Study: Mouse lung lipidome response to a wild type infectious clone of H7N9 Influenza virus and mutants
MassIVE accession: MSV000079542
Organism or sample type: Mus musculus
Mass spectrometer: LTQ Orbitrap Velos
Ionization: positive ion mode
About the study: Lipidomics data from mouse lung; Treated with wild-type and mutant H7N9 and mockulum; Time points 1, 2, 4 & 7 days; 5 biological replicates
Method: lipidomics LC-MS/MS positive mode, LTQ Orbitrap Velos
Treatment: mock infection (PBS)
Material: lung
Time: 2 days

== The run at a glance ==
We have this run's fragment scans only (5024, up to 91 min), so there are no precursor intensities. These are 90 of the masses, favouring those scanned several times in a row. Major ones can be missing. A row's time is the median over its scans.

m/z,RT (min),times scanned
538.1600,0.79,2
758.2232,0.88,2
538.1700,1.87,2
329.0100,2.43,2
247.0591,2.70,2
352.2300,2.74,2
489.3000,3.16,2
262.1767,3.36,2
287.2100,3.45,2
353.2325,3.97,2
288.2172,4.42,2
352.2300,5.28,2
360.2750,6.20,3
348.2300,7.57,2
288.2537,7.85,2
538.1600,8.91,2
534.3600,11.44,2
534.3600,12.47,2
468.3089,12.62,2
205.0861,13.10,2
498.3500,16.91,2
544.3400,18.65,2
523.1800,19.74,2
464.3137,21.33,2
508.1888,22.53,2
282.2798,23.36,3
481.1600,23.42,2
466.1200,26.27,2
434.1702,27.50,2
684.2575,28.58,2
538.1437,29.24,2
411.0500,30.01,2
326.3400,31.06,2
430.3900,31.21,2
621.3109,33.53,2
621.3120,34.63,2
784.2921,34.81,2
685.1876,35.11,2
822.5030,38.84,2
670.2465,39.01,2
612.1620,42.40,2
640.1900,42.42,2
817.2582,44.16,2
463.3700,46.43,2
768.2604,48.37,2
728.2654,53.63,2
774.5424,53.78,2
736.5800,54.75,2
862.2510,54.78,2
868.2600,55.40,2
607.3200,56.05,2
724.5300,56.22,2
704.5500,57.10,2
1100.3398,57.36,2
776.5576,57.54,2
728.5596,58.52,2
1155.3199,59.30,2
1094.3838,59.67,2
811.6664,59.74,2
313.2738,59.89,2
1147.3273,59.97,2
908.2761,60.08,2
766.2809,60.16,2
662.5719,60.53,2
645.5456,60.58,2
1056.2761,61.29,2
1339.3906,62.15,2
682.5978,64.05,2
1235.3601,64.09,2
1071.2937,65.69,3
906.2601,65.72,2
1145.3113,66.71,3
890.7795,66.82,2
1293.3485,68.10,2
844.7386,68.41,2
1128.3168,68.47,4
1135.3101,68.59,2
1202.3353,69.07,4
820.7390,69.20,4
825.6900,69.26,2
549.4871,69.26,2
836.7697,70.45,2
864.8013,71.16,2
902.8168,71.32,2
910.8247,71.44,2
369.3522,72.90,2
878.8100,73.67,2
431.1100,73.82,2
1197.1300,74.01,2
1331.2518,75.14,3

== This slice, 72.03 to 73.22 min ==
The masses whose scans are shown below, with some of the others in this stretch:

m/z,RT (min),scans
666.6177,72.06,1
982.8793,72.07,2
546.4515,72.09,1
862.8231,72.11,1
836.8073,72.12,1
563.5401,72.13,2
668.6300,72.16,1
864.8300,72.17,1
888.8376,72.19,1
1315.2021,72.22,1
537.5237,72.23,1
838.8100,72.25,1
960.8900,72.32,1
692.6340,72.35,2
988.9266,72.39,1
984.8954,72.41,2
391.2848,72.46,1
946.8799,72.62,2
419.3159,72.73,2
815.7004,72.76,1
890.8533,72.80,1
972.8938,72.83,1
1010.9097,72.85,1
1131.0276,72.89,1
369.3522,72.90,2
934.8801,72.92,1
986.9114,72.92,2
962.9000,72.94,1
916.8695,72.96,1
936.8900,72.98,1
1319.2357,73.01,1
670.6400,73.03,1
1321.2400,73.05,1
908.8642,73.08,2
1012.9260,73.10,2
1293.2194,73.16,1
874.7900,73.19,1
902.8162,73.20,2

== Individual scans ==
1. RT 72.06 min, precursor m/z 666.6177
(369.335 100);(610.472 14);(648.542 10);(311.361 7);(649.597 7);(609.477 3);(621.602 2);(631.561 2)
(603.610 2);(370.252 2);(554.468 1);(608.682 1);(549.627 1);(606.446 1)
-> Ion formula probably C45H80NO2+. A better scan would help confirm this. Much of the strong signal is not assigned to this ion.

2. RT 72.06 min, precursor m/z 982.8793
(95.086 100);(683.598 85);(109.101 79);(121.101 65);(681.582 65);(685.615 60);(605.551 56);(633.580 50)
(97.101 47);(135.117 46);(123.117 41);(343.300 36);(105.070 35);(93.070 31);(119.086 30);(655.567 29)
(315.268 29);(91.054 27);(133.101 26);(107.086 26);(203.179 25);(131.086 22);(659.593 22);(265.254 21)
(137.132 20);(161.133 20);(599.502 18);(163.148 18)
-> Level 3: TG 60:5 | C63H112O6 | [M+NH4]+.
Peak formulas, by exact mass: 685.615 C45H81O4+ | 683.598 C45H79O4+ | 681.582 C45H77O4+ | 655.567 C43H75O4+ | 633.580 C41H77O4+ | 605.551 C39H73O4+ | 599.502 C39H67O4+ | 343.300 C24H39O+ | 315.268 C22H35O+ | 265.254 C18H33O+ | 203.179 C15H23+ | 163.148 C12H19+ | 161.133 C12H17+ | 137.132 C10H17+ | 135.117 C10H15+ | 133.101 C10H13+ | 131.086 C10H11+ | 123.117 C9H15+ | 121.101 C9H13+ | 119.086 C9H11+ | 109.101 C8H13+ | 107.086 C8H11+ | 105.070 C8H9+ | 97.101 C7H13+ | 95.086 C7H11+ | 93.070 C7H9+ | 91.054 C7H7+

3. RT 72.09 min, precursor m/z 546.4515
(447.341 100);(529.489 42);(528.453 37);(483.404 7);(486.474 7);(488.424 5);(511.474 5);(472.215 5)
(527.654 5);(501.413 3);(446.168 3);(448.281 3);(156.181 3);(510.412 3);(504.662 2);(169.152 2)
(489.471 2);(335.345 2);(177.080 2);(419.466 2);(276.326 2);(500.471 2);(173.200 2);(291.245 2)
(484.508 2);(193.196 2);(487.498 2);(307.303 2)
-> Ion formula probably C34H60NO4+. A better scan would help confirm this. Much of the strong signal is not assigned to this ion.

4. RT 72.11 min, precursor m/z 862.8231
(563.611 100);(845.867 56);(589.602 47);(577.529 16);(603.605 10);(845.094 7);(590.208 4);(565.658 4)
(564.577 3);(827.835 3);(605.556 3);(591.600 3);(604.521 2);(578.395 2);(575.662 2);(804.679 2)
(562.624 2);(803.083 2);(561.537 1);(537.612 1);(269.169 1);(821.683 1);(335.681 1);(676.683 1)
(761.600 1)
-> Ion formula probably C55H108NO5+.

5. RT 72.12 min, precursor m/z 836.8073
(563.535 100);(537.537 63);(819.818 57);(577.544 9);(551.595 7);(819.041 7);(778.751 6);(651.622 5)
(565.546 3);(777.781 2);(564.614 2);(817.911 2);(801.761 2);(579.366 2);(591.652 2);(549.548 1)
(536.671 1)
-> Ion formula probably C53H106NO5+. A better scan would help confirm this.

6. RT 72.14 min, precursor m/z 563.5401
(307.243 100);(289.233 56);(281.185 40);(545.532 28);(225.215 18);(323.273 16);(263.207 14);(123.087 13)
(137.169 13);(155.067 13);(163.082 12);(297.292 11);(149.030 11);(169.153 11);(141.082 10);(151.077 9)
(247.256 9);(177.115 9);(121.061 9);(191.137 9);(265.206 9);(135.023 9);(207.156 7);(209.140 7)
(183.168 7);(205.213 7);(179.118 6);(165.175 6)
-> Ion formula probably C37H71O3+. Much of the strong signal is not assigned to this ion.

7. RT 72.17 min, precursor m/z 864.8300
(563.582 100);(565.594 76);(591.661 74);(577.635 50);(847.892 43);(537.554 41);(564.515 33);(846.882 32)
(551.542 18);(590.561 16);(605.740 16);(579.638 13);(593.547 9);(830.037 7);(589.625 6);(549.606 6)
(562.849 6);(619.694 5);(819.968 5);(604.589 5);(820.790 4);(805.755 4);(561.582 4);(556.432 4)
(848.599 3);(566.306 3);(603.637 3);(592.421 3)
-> Ion formula probably C55H108NO5+. The selected precursor is its M+2 isotope peak.

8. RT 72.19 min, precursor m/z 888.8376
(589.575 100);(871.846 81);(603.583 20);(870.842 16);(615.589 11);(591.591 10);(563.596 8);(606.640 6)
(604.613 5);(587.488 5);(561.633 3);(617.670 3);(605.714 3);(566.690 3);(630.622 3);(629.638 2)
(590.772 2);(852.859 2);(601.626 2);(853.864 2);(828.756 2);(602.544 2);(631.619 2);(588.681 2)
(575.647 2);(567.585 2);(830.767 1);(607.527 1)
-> Ion formula probably C57H110NO5+.

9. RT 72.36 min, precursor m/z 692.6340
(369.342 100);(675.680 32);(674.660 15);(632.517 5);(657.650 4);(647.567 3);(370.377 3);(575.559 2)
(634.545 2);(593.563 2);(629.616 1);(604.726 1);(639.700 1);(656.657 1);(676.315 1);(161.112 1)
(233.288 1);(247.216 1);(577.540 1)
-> Ion formula probably C47H82NO2+. A better scan would help confirm this.

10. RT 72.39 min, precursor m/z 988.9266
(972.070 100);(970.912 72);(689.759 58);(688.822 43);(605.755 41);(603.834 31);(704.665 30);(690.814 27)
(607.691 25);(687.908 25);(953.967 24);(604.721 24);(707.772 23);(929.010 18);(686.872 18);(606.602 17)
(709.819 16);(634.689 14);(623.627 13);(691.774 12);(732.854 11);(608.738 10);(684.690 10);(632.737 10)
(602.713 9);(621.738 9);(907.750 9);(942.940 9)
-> Composition C63H122NO6+; not identified further.

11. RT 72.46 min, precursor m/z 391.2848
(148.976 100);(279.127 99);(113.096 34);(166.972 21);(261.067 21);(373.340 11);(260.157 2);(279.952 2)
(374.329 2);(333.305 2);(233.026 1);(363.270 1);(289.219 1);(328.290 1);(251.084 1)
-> Ion formula probably C24H39O4+. A better scan would help confirm this. Much of the strong signal is not assigned to this ion.

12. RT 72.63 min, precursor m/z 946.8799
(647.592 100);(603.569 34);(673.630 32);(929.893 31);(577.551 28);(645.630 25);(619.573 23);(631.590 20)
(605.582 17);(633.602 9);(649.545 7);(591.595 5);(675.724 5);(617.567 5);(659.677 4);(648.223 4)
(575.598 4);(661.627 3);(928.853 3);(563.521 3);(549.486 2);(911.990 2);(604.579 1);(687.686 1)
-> Composition C60H116NO6+; not identified further.

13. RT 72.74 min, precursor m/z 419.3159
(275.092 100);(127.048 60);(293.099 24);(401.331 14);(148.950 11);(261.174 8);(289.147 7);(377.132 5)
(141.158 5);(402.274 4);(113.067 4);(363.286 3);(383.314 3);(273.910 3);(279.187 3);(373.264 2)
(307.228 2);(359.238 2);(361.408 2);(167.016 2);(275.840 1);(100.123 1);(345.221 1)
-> Composition C26H43O4+; not identified further. A better scan would help confirm this. Much of the strong signal is not assigned to this ion.

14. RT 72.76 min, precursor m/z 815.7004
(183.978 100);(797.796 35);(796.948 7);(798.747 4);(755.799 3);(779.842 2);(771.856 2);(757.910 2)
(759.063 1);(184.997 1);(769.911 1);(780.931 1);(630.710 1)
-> Ion formula probably C47H96N2O6P+.

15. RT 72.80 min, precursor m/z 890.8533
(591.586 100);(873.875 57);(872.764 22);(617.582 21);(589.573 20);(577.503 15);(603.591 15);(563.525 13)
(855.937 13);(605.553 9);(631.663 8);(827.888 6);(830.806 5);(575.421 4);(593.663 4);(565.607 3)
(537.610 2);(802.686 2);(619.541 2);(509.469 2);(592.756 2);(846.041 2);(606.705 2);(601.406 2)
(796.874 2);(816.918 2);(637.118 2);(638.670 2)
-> Ion formula probably C57H112NO5+. Much of the strong signal is not assigned to this ion.

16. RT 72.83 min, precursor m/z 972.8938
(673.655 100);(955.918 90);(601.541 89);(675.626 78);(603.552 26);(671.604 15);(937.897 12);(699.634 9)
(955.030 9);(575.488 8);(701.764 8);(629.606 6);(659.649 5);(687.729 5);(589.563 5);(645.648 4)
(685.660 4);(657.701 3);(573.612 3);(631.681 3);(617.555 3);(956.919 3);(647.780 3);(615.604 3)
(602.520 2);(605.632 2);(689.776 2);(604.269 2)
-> Composition C62H118NO6+; not identified further.

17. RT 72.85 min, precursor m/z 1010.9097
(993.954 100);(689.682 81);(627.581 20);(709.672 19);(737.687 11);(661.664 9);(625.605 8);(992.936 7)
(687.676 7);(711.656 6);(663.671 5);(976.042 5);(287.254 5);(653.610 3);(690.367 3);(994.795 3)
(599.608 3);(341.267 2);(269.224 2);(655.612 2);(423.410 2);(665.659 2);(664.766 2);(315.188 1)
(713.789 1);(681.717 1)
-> Ion formula probably C65H120NO6+. (p = 0.76).
Peak formulas, by exact mass: 709.672 C45H89O5+ | 689.682 C46H89O3+ | 661.664 C48H85+

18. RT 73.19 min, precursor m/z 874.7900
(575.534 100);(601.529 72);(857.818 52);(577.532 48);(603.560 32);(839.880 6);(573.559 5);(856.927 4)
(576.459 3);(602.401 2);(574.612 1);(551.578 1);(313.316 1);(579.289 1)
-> Ion formula probably C55H104NO6+. Much of the strong signal is not assigned to this ion.

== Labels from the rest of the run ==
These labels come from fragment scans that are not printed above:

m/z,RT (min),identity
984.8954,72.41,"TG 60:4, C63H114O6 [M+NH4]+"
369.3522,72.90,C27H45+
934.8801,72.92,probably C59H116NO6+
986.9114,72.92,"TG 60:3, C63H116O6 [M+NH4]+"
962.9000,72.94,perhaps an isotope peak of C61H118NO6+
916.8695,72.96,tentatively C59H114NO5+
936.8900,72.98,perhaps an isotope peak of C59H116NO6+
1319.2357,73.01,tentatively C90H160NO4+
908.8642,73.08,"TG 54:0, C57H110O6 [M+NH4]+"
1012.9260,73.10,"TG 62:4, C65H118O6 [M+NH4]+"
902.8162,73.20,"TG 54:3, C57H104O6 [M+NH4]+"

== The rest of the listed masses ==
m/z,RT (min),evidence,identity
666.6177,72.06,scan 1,tentatively C45H80NO2+ (the spectrum may be mixed)
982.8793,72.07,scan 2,"TG 60:5, C63H112O6 [M+NH4]+"
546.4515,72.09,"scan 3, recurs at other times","tentatively C34H60NO4+ (the spectrum may be mixed) (perhaps background, or a peak's tail)"
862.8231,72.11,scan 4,tentatively C55H108NO5+
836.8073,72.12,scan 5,tentatively C53H106NO5+
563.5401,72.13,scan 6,tentatively C37H71O3+ (the spectrum may be mixed)
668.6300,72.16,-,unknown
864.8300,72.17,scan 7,perhaps an isotope peak of C55H108NO5+
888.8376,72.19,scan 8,tentatively C57H110NO5+
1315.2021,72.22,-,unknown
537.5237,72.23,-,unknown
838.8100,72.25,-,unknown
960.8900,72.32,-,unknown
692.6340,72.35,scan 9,tentatively C47H82NO2+
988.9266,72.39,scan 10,probably C63H122NO6+
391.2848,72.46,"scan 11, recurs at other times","tentatively C24H39O4+ (the spectrum may be mixed) (perhaps background, or a peak's tail)"
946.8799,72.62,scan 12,probably C60H116NO6+
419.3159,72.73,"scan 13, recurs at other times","probably C26H43O4+ (the spectrum may be mixed) (perhaps background, or a peak's tail)"
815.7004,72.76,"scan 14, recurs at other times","tentatively C47H96N2O6P+ (perhaps background, or a peak's tail)"
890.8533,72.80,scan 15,tentatively C57H112NO5+ (the spectrum may be mixed)
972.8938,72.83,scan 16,probably C62H118NO6+
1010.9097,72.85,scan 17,tentatively C65H120NO6+
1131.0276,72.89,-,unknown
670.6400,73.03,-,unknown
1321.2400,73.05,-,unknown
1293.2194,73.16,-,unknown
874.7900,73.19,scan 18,tentatively C55H104NO6+ (the spectrum may be mixed)